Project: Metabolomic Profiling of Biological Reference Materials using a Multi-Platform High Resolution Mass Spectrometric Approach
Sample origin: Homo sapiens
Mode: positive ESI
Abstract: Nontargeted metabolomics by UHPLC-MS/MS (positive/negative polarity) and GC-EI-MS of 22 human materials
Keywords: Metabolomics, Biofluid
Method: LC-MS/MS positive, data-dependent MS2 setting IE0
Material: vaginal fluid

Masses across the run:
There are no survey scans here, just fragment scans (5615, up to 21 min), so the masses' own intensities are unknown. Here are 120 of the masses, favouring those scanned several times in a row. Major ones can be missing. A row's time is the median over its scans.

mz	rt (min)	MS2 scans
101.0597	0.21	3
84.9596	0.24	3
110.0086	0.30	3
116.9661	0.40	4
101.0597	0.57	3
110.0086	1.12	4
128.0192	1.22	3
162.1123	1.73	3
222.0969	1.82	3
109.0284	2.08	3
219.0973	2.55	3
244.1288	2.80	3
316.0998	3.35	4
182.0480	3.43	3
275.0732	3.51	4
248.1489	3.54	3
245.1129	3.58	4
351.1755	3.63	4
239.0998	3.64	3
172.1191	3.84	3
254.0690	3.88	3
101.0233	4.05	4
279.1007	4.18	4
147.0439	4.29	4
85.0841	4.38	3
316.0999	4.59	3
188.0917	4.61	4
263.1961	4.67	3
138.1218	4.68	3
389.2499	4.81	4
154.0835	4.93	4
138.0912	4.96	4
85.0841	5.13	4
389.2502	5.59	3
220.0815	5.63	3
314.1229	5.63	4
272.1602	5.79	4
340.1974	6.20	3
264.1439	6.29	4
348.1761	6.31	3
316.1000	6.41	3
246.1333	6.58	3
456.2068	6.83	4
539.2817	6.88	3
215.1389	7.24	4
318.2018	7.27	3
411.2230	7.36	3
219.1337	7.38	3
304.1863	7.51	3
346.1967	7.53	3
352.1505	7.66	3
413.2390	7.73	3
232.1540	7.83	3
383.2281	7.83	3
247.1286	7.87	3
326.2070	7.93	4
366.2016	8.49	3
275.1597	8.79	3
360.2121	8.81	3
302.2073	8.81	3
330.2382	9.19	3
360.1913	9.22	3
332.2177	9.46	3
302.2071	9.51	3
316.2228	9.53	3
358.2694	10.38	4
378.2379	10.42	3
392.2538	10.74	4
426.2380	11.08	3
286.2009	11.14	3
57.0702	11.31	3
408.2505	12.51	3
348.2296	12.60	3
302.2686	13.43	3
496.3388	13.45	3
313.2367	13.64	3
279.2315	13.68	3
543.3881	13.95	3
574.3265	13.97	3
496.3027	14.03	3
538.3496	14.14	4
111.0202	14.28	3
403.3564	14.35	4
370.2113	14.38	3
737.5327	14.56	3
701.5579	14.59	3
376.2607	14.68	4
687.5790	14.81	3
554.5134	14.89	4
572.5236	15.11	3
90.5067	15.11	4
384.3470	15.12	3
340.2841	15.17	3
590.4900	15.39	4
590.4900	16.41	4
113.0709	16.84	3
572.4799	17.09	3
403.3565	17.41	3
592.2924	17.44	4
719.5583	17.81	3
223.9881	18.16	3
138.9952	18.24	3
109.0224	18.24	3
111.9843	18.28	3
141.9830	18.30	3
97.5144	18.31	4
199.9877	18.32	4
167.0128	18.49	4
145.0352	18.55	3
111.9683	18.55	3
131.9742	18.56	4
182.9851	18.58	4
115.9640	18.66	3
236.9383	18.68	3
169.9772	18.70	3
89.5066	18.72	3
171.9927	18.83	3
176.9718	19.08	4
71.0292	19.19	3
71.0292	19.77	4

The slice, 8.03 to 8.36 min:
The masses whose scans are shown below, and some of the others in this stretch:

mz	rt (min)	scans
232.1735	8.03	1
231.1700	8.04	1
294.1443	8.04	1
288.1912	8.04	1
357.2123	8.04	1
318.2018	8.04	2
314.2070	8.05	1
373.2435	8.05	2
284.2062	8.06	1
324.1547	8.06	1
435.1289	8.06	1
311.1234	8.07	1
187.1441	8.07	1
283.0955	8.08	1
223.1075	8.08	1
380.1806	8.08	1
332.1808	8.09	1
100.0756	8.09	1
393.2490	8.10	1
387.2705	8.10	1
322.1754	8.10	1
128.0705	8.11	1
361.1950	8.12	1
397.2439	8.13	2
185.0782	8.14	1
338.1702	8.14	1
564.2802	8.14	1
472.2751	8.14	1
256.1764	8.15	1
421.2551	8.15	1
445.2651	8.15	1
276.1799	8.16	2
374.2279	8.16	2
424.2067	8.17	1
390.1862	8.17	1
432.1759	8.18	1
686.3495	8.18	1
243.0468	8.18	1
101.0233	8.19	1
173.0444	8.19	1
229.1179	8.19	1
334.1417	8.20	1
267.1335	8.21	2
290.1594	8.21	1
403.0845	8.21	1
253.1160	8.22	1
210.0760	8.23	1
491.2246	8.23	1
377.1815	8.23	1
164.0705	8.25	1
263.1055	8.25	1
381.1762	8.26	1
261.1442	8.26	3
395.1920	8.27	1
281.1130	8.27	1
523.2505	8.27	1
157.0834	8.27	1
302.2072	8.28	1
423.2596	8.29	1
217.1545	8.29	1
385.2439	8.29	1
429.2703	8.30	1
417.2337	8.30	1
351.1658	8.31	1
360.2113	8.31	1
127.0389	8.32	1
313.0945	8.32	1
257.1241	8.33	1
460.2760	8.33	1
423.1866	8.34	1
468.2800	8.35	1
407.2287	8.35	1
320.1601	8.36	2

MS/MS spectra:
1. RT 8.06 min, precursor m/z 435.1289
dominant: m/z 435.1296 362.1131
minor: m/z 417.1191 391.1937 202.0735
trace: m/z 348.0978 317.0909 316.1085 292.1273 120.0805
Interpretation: Precursor loses H2O to 417.1191. Ion formula probably C22H19N4O6+. (p = 0.73)

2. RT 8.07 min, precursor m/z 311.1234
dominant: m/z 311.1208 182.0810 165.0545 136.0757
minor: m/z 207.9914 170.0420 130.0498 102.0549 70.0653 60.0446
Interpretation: Marker ions: 136.0757 tyrosine immonium. Level 3: C14H18N2O6 | [M+H]+ | Glutamyltyrosine or isomer | NC(CCC(O)=NC(Cc1ccc(O)cc1)C(=O)O)C(=O)O Ambiguous: alpha-Glutamyl-Tyrosine (NC(CCC(=O)O)C(O)=NC(Cc1ccc(O)cc1)C(=O)O) fits too. Belongs to Organic acids and derivatives > Carboxylic acids and derivatives.

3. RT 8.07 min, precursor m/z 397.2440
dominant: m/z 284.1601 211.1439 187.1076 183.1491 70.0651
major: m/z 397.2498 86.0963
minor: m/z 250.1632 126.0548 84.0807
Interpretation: Fragments: 284.1601 C13H22N3O4+, 211.1439 C11H19N2O2+, 187.1076 C8H15N2O3+, 183.1491 C10H19N2O+, 86.0963 C5H12N+, 70.0651 C4H8N+. Ion C19H33N4O5+, likely [M+H]+ of C19H32N4O5; structure open. (p = 1.00). Class: Polypeptides.
Candidates for C19H32N4O5 [M+H]+, with the chance of each:
  0.07 CC(C)CC(N)C(=O)N1CCCC1C(=O)N1CCCC1C(=O)NC(C)C(=O)O (in silico)
  0.07 CCC(C)C(N)C(=O)N1CCCC1C(=O)N1CCCC1C(=O)NC(C)C(=O)O (in silico)
  0.86 none of these

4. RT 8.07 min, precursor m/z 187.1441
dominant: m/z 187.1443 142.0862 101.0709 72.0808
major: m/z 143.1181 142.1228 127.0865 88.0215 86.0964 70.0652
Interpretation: Precursor loses CH3NO to 142.1228, C2H7N to 142.0862. Assigned product ions: 142.1228 C8H16NO+, 142.0862 C7H12NO2+, 127.0865 C6H11N2O+, 101.0709 C4H9N2O+, 86.0964 C5H12N+, 72.0808 C4H10N+. Ion formula probably C9H19N2O2+. (p = 0.78)

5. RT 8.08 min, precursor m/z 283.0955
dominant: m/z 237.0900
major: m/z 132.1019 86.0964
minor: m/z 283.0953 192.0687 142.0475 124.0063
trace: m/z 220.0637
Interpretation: Peaks explained: 237.0900 C8H17N2O4S+, 192.0687 C7H14NO3S+, 132.1019 C6H14NO2+, 124.0063 C2H6NO3S+, 86.0964 C5H12N+. Ion C9H19N2O6S+, likely [M+H]+ of C9H18N2O6S; structure open. (p = 0.99). Class: Carboxylic acids and derivatives.
Candidates for C9H18N2O6S [M+H]+, with the chance of each:
  0.13 CC(C)CC(NC(=O)C(N)CS(=O)(=O)O)C(=O)O (in silico)
  0.09 2-[(2-amino-3-sulfopropanoyl)amino]-3-methylpentanoic acid, CCC(C)C(NC(=O)C(N)CS(=O)(=O)O)C(=O)O
  0.78 none of these

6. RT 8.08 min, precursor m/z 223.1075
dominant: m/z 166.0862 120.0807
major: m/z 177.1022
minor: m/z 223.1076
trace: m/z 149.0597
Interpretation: Fragments: 177.1022 C10H13N2O+, 166.0862 C9H12NO2+, 149.0597 C9H9O2+, 120.0807 C8H10N+. Level 2: Glycyl-L-phenylalanine | C11H14N2O3 | [M+H]+ | NCC(=O)NC(Cc1ccccc1)C(=O)O. Compound class: Organic acids and derivatives > Carboxylic acids and derivatives.

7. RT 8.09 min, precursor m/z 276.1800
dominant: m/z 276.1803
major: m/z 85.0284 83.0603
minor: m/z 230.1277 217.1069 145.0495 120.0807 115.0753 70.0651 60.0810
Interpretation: Fragments: 217.1069 C10H17O5+, 145.0495 C6H9O4+, 85.0284 C4H5O2+, 60.0810 C3H10N+. [M+H]+ of CAR 6:0;O, C13H25NO5 (rule-based lipid annotation).

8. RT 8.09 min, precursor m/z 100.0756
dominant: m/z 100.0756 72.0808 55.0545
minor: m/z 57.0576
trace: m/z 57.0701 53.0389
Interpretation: Fragments: 72.0808 C4H10N+, 55.0545 C4H7+. The ion is C5H10NO+. (p = 1.00)

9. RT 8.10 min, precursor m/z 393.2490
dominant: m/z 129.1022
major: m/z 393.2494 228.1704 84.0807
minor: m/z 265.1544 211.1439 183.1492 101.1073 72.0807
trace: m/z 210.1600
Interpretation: Assigned ions: 129.1022 C6H13N2O+, 84.0807 C5H10N+. [M+H]+ of C20H32N4O4; a weak lead is Lys-Val-Phe, CC(C)C(NC(=O)C(N)CCCCN)C(=O)NC(Cc1ccccc1)C(=O)O or something close to it. (p = 0.66) Class: Polypeptides.

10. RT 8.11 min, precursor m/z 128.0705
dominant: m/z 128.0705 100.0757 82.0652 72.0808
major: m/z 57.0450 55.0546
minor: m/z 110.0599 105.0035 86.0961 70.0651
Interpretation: Peaks explained: 100.0757 C5H10NO+, 82.0652 C5H8N+, 72.0808 C4H10N+. The ion is C6H10NO2+. (p = 1.00) Class: Carboxylic acids and derivatives. May be an in-source fragment.

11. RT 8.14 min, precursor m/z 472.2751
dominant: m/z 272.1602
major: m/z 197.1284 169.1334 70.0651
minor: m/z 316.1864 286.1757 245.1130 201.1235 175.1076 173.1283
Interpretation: Fragments: 272.1602 C12H22N3O4+, 197.1284 C10H17N2O2+, 169.1334 C9H17N2O+, 70.0651 C4H8N+. Ion C21H38N5O7+, likely [M+H]+ of C21H37N5O7; structure open. (p = 0.94) Class: Polypeptides.

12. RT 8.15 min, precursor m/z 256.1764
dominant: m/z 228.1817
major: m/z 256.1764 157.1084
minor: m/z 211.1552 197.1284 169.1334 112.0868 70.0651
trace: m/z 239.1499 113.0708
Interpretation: Fragments: 228.1817 C10H22N5O+, 211.1552 C10H19N4O+, 157.1084 C6H13N4O+. Ion formula probably C11H22N5O2+. (p = 0.66) Class: Carboxylic acids and derivatives.

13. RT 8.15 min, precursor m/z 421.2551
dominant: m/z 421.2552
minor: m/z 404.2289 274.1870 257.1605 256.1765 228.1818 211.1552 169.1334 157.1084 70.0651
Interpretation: Peaks explained: 404.2289 C20H30N5O4+, 274.1870 C11H24N5O3+, 256.1765 C11H22N5O2+, 211.1552 C10H19N4O+, 157.1084 C6H13N4O+, 70.0651 C4H8N+. Ion C20H33N6O4+, likely [M+H]+ of C20H32N6O4; structure open. (p = 0.96). Class: Polypeptides.
Candidates for C20H32N6O4 [M+H]+, with the chance of each:
  0.49 Arg-Val-Phe, CC(C)C(NC(=O)C(N)CCCN=C(N)N)C(=O)NC(Cc1ccccc1)C(=O)O
  0.51 none of these

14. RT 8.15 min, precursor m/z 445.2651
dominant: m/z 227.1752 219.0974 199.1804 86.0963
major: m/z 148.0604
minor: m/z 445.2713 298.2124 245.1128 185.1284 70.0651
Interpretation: Fragment formulas: 227.1752 C12H23N2O2+, 219.0974 C8H15N2O5+, 199.1804 C11H23N2O+, 86.0963 C5H12N+. Ion C20H37N4O7+, likely [M+H]+ of C20H36N4O7; structure open. (p = 0.99)

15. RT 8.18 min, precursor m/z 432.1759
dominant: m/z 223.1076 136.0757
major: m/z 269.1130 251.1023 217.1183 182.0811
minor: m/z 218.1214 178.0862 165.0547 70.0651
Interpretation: Assigned ions: 269.1130 C12H17N2O5+, 223.1076 C11H15N2O3+, 136.0757 C8H10NO+. [M+H]+ of C21H25N3O7; a weak lead is Tyr-Ser-Tyr, NC(Cc1ccc(O)cc1)C(=O)NC(CO)C(=O)NC(Cc1ccc(O)cc1)C(=O)O or something close to it. (p = 0.60) Class: Polypeptides.

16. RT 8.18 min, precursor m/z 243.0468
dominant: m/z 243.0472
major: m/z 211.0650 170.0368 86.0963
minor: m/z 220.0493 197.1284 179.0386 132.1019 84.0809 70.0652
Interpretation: No confident formula. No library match.

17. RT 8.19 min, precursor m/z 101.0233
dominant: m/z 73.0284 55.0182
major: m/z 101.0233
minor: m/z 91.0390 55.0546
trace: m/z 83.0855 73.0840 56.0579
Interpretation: Fragments: 73.0284 C3H5O2+, 55.0182 C3H3O+. The ion is C4H5O3+. (p = 1.00)

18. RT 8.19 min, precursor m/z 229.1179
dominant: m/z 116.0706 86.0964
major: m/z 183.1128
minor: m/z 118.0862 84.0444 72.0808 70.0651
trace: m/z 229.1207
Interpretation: Peaks explained: 183.1128 C9H15N2O2+, 118.0862 C5H12NO2+, 116.0706 C5H10NO2+, 86.0964 C5H12N+, 84.0444 C4H6NO+, 72.0808 C4H10N+. Ion C10H17N2O4+, likely [M+H]+ of C10H16N2O4; structure open. (p = 0.90). Class: Carboxylic acids and derivatives.
Candidates for C10H16N2O4 [M+H]+, with the chance of each:
  0.24 Pyroglutamylvaline, CC(C)C(NC(=O)C1CCC(=O)N1)C(=O)O
  0.03 Hydroxyprolyl-Proline, O=C(O)C1CCCN1C(=O)C1CC(O)CN1
  0.03 CC(C)C(N)C(=O)N1C(=O)CCC1C(=O)O
  0.70 none of these

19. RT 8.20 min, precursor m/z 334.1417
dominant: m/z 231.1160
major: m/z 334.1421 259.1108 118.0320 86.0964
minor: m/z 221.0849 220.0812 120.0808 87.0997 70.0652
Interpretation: Precursor loses C2H5NO2 to 259.1108. Low-mass fragments fit 120.0808 C8H10N+, 86.0964 C5H12N+, 70.0652 C4H8N+. Possible markers: 86.0964 (leucine or isoleucine immonium). No confident formula. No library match.

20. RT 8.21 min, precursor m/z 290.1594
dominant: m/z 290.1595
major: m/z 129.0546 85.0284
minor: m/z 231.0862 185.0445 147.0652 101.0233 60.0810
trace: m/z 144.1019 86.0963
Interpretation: Fragment formulas: 231.0862 C10H15O6+, 129.0546 C6H9O3+, 85.0284 C4H5O2+, 60.0810 C3H10N+. acylcarnitine; CAR 6:1;O2; C13H23NO6; [M+H]+. Only the carbons, unsaturation and extra oxygens of the chain are known.

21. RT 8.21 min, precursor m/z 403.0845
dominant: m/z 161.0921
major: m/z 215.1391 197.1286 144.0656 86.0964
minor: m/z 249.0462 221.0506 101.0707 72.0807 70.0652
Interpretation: Low-mass fragments fit 161.0921 C6H13N2O3+, 144.0656 C6H10NO3+, 86.0964 C5H12N+, 72.0807 C4H10N+, 70.0652 C4H8N+. Possible markers: 86.0964 (leucine or isoleucine immonium). No confident formula. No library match.

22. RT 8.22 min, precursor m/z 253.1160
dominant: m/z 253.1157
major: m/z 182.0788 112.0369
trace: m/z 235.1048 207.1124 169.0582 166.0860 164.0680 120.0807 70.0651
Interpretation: Ion C10H18N2NaO4+, likely [M+Na]+ of C10H18N2O4; structure open. (p = 0.99). Class: Carboxylic acids and derivatives.
Candidates for C10H18N2O4 [M+Na]+, with the chance of each:
  0.06 CCCCC(=O)NCC(=O)NC(C)C(=O)O (in silico)
  0.04 CC(C)CC(=O)NCC(=O)NC(C)C(=O)O (in silico)
  0.90 none of these

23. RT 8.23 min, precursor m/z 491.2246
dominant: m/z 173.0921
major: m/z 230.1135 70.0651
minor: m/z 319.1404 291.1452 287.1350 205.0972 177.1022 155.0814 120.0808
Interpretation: Assigned product ions: 287.1350 C11H19N4O5+, 230.1135 C9H16N3O4+, 177.1022 C10H13N2O+, 173.0921 C7H13N2O3+, 120.0808 C8H10N+, 70.0651 C4H8N+. Ion C22H31N6O7+, likely [M+H]+ of C22H30N6O7; structure open. (p = 0.99). Class: Polypeptides.
Candidates for C22H30N6O7 [M+H]+, with the chance of each:
  0.21 NCC(=O)NC(Cc1ccccc1)C(=O)NCC(=O)NCC(=O)N1CCCC1C(=O)NCC(=O)O (in silico)
  0.79 none of these

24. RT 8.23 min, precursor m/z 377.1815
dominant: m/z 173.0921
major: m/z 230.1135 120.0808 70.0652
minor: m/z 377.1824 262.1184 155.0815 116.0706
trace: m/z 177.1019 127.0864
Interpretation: [M+H]+ of C18H24N4O5; a weak lead is Phe-Asn-Pro, NC(=O)CC(NC(=O)C(N)Cc1ccccc1)C(=O)N1CCCC1C(=O)O or something close to it. (p = 0.62) Class: Carboxylic acids and derivatives. A better scan would help confirm this.

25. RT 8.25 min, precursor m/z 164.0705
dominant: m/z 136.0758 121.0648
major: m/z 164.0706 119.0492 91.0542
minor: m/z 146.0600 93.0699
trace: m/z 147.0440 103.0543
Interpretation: Assigned product ions: 136.0758 C8H10NO+, 121.0648 C8H9O+. The ion is C9H10NO2+. May be an in-source fragment. (p = 1.00)

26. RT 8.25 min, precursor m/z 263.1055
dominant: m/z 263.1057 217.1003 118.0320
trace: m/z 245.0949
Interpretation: Peaks explained: 217.1003 C9H17N2O2S+, 118.0320 C4H8NOS+. Ion C10H19N2O4S+, likely [M+H]+ of C10H18N2O4S; structure open. (p = 0.89). Class: Carboxylic acids and derivatives.
Candidates for C10H18N2O4S [M+H]+, with the chance of each:
  0.11 CC(C)C(NC(=O)C1C[S+]([O-])CCN1)C(=O)O (in silico)
  0.04 CC(C)C(NC(=O)C(N)C=C[S+](C)[O-])C(=O)O (in silico)
  0.85 none of these

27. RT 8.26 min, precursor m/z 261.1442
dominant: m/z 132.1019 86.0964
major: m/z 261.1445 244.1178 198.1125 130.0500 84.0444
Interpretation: Assigned ions: 244.1178 C11H18NO5+, 198.1125 C10H16NO3+, 132.1019 C6H14NO2+, 130.0500 C5H8NO3+, 86.0964 C5H12N+, 84.0444 C4H6NO+. Level 2: gamma-Glutamylleucine | C11H20N2O5 | [M+H]+ | CC(C)CC(NC(=O)CCC(N)C(=O)O)C(=O)O Isomers are not excluded. Compound class: Carboxylic acids and derivatives.

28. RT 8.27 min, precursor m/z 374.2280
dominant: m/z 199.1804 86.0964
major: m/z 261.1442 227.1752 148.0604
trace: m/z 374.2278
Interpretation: Assigned product ions: 261.1442 C11H21N2O5+, 227.1752 C12H23N2O2+, 199.1804 C11H23N2O+, 148.0604 C5H10NO4+, 86.0964 C5H12N+. Ion C17H32N3O6+, likely [M+H]+ of C17H31N3O6; structure open. (p = 1.00).
Candidates for C17H31N3O6 [M+H]+, with the chance of each:
  0.06 Ile-Ile-Glu, CCC(C)C(N)C(=O)NC(C(=O)NC(CCC(=O)O)C(=O)O)C(C)CC
  0.06 Leu-Leu-Glu, CC(C)CC(N)C(=O)NC(CC(C)C)C(=O)NC(CCC(=O)O)C(=O)O
  0.05 Ile-Leu-Glu, CCC(C)C(N)C(=O)NC(CC(C)C)C(=O)NC(CCC(=O)O)C(=O)O
  0.83 none of these

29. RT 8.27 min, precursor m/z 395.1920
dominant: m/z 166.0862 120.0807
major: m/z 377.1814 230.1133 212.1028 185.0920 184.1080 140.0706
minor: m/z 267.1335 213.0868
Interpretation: Precursor loses H2O to 377.1814. Peaks explained: 166.0862 C9H12NO2+, 120.0807 C8H10N+. [M+H]+ of C18H26N4O6; probably Gln-Thr-Phe, CC(O)C(NC(=O)C(N)CCC(N)=O)C(=O)NC(Cc1ccccc1)C(=O)O or a near isomer. (p = 0.73) Class: Polypeptides.

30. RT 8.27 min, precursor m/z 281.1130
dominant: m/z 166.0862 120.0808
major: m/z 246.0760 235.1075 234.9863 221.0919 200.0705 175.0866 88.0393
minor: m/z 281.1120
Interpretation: The precursor loses CH2O2 (formic acid (or H2O + CO)) to 235.1075. Diagnostic: 120.0808 phenylalanine immonium. [M+H]+, C13H16N2O5, NC(CC(=O)O)C(O)=NC(Cc1ccccc1)C(=O)O, Asp-Phe [level 2]. Belongs to Carboxylic acids and derivatives.

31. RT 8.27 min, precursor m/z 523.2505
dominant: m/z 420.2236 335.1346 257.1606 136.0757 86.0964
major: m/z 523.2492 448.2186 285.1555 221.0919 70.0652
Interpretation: Peaks explained: 420.2236 C20H30N5O5+, 136.0757 C8H10NO+, 86.0964 C5H12N+. Ion C23H35N6O8+, likely [M+H]+ of C23H34N6O8; structure open. (p = 0.99). Class: Polypeptides.
Candidates for C23H34N6O8 [M+H]+, with the chance of each:
  0.11 CC(C)CC(NC(=O)CNC(=O)CNC(=O)CNC(=O)C(N)Cc1ccc(O)cc1)C(=O)NCC(=O)O (in silico)
  0.89 none of these

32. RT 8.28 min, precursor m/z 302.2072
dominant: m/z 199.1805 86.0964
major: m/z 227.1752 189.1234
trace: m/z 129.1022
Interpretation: Assigned ions: 199.1805 C11H23N2O+, 86.0964 C5H12N+. Ion C14H28N3O4+, likely [M+H]+ of C14H27N3O4; structure open. (p = 0.92)

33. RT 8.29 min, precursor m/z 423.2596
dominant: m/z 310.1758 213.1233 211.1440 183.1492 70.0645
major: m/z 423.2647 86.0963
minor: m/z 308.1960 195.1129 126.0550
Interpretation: Fragments: 310.1758 C15H24N3O4+, 213.1233 C10H17N2O3+, 211.1440 C11H19N2O2+, 70.0645 C4H8N+. Ion C21H35N4O5+, likely [M+H]+ of C21H34N4O5; structure open. (p = 0.97). Class: Polypeptides.
Candidates for C21H34N4O5 [M+H]+, with the chance of each:
  0.12 CC(C)CC(N)C(=O)N1CCCC1C(=O)N1CCCC1C(=O)N1CCCC1C(=O)O (in silico)
  0.09 CCC(C)C(N)C(=O)N1CCCC1C(=O)N1CCCC1C(=O)N1CCCC1C(=O)O (in silico)
  0.79 none of these

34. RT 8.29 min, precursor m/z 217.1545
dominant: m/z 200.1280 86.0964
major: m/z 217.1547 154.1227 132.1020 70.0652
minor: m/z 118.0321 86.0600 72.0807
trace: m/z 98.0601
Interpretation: Ion C10H21N2O3+, likely [M+H]+ of C10H20N2O3; structure open. (p = 0.97). Class: Carboxylic acids and derivatives.
Candidates for C10H20N2O3 [M+H]+, with the chance of each:
  0.33 2-(4-aminobutanoylamino)-4-methylpentanoic acid, CC(C)CC(NC(=O)CCCN)C(=O)O
  0.03 2-(4-aminobutanoylamino)-3-methylpentanoic acid, CCC(C)C(NC(=O)CCCN)C(=O)O (in silico)
  0.64 none of these

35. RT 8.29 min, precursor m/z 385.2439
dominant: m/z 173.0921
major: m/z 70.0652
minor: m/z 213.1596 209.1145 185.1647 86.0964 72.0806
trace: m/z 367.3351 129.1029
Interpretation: Fragment formulas: 173.0921 C7H13N2O3+, 70.0652 C4H8N+. Ion C18H33N4O5+, likely [M+H]+ of C18H32N4O5; structure open. (p = 0.93).
Candidates for C18H32N4O5 [M+H]+, with the chance of each:
  0.11 CC(C)CC(NC(=O)C(N)C(C)C)C(=O)N1CCCC1C(=O)NCC(=O)O
  0.04 CCC(C)C(NC(=O)C(N)C(C)C)C(=O)N1CCCC1C(=O)NCC(=O)O (in silico)
  0.85 none of these

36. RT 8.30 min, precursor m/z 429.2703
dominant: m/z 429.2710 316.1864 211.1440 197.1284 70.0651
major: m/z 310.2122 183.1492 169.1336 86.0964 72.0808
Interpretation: Ion formula probably C20H37N4O6+. The call may need more than this one scan. (p = 0.53)

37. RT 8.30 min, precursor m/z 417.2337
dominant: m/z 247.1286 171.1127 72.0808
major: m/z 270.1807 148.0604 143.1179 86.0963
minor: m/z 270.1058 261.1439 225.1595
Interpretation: Assigned product ions: 270.1807 C13H24N3O3+, 247.1286 C10H19N2O5+, 171.1127 C8H15N2O2+, 148.0604 C5H10NO4+, 143.1179 C7H15N2O+, 72.0808 C4H10N+. Ion C18H33N4O7+, likely [M+H]+ of C18H32N4O7; structure open. (p = 0.99). Class: Polypeptides.
Candidates for C18H32N4O7 [M+H]+, with the chance of each:
  0.10 CC(C)CC(NC(=O)CN)C(=O)NC(C(=O)NC(CCC(=O)O)C(=O)O)C(C)C (in silico)
  0.03 CCC(C)C(NC(=O)CN)C(=O)NC(C(=O)NC(CCC(=O)O)C(=O)O)C(C)C (in silico)
  0.87 none of these

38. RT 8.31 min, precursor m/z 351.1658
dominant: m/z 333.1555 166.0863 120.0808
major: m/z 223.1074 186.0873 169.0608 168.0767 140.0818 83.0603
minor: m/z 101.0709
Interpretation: Precursor loses H2O to 333.1555. Fragments: 333.1555 C16H21N4O4+, 166.0863 C9H12NO2+, 120.0808 C8H10N+. [M+H]+ of C16H22N4O5; probably Gln-Gly-Phe, NC(=O)CCC(N)C(=O)NCC(=O)NC(Cc1ccccc1)C(=O)O or a near isomer. (p = 0.71) Class: Polypeptides.

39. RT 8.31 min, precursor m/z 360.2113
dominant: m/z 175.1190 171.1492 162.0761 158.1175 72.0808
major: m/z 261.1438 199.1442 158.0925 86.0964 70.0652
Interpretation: Assigned product ions: 171.1492 C9H19N2O+, 162.0761 C6H12NO4+, 158.1175 C8H16NO2+, 72.0808 C4H10N+. [M+H]+ of C16H29N3O6; a weak lead is Val-Ile-Glu, CCC(C)C(NC(=O)C(N)C(C)C)C(=O)NC(CCC(=O)O)C(=O)O or something close to it. (p = 0.50)

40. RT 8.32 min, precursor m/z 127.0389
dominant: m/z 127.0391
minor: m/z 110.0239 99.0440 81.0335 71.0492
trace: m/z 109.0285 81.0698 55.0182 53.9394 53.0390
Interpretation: Fragment formulas: 99.0440 C5H7O2+, 81.0335 C5H5O+, 71.0492 C4H7O+. The ion is C6H7O3+. (p = 1.00)

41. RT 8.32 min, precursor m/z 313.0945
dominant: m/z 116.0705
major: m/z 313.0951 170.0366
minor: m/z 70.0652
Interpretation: Assigned ions: 170.0366 C8H9ClNO+, 116.0705 C5H10NO2+. Ion C14H18ClN2O4+, likely [M+H]+ of C14H17ClN2O4; structure open. (p = 0.99). Class: Carboxylic acids and derivatives.
Candidates for C14H17ClN2O4 [M+H]+, with the chance of each:
  0.23 NC(Cc1ccc(O)c(Cl)c1)C(=O)N1CCCC1C(=O)O (in silico)
  0.77 none of these

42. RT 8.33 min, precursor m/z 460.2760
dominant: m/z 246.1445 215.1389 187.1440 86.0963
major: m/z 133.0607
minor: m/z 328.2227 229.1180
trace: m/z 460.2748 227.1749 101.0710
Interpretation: Fragments: 246.1445 C10H20N3O4+, 229.1180 C10H17N2O4+, 215.1389 C10H19N2O3+, 187.1440 C9H19N2O2+, 133.0607 C4H9N2O3+, 86.0963 C5H12N+. Ion C20H38N5O7+, likely [M+H]+ of C20H37N5O7; structure open. (p = 0.91)

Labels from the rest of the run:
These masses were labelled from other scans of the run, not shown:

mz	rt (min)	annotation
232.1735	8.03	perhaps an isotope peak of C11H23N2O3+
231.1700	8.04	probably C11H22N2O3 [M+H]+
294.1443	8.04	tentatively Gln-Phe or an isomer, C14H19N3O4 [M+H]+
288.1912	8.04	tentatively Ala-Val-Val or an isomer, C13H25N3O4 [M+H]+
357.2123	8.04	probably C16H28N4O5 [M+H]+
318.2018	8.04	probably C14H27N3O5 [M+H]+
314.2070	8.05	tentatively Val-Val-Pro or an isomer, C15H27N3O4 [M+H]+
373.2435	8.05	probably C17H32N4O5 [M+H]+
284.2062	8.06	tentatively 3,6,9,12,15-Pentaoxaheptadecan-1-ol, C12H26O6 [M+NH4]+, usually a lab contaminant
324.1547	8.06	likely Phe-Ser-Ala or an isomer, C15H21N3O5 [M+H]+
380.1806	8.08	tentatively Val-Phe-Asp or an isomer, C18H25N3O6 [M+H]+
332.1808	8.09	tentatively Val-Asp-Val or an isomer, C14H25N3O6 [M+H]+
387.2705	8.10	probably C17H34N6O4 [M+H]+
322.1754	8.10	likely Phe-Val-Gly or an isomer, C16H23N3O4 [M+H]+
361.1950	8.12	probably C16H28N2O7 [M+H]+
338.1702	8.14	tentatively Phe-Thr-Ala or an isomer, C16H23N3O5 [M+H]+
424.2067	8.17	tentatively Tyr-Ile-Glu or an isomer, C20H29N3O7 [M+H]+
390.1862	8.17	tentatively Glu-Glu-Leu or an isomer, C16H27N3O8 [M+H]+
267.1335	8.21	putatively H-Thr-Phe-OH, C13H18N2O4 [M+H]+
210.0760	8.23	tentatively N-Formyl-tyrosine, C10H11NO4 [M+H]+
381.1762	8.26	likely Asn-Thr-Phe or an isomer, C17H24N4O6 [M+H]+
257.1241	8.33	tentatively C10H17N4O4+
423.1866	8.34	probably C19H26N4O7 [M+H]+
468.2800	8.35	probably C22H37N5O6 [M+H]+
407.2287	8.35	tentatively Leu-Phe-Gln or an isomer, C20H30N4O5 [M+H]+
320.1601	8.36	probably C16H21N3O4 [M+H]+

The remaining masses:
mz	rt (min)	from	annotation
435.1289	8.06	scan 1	tentatively C22H19N4O6+
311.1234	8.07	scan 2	tentatively Glutamyltyrosine or an isomer, C14H18N2O6 [M+H]+
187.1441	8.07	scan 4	tentatively C9H19N2O2+
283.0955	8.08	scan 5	probably C9H18N2O6S [M+H]+
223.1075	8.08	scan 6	putatively Glycyl-L-phenylalanine, C11H14N2O3 [M+H]+
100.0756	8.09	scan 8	C5H10NO+
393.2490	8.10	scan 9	tentatively Lys-Val-Phe or an isomer, C20H32N4O4 [M+H]+
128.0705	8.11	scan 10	C6H10NO2+
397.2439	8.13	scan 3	probably C19H32N4O5 [M+H]+
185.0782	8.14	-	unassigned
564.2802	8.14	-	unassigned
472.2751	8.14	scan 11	probably C21H37N5O7 [M+H]+
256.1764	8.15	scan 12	tentatively C11H22N5O2+
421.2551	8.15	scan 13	probably C20H32N6O4 [M+H]+
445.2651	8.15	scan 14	probably C20H36N4O7 [M+H]+
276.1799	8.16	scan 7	CAR 6:0;O, C13H25NO5 [M+H]+
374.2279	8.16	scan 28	probably C17H31N3O6 [M+H]+
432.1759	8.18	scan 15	tentatively Tyr-Ser-Tyr or an isomer, C21H25N3O7 [M+H]+
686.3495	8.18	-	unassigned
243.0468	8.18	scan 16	unassigned
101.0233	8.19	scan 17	C4H5O3+
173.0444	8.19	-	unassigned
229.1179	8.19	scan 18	probably C10H16N2O4 [M+H]+
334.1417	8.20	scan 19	unassigned
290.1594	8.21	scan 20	CAR 6:1;O2, C13H23NO6 [M+H]+
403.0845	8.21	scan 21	unassigned
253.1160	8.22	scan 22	probably C10H18N2O4 [M+Na]+
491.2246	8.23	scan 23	probably C22H30N6O7 [M+H]+
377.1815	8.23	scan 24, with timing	tentatively Phe-Asn-Pro or an isomer, C18H24N4O5 [M+H]+, though it may just be [M+H-H2O]+ of the molecule that gives 395.1920 (likely Gln-Thr-Phe or an isomer)
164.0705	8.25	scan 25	C9H10NO2+
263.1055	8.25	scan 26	probably C10H18N2O4S [M+H]+
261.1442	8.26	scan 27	putatively gamma-Glutamylleucine or an isomer, C11H20N2O5 [M+H]+
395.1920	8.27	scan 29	likely Gln-Thr-Phe or an isomer, C18H26N4O6 [M+H]+
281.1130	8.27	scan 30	putatively Asp-Phe, C13H16N2O5 [M+H]+
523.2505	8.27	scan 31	probably C23H34N6O8 [M+H]+
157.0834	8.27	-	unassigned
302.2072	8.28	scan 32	probably C14H27N3O4 [M+H]+
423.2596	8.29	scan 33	probably C21H34N4O5 [M+H]+
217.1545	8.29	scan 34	probably C10H20N2O3 [M+H]+
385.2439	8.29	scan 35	probably C18H32N4O5 [M+H]+
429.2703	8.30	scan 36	tentatively C20H37N4O6+
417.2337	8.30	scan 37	probably C18H32N4O7 [M+H]+
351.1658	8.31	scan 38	likely Gln-Gly-Phe or an isomer, C16H22N4O5 [M+H]+
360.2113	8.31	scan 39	tentatively Val-Ile-Glu or an isomer, C16H29N3O6 [M+H]+
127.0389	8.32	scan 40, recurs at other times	C6H7O3+ (perhaps background, or a peak's tail)
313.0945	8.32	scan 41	probably C14H17ClN2O4 [M+H]+
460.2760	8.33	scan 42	probably C20H37N5O7 [M+H]+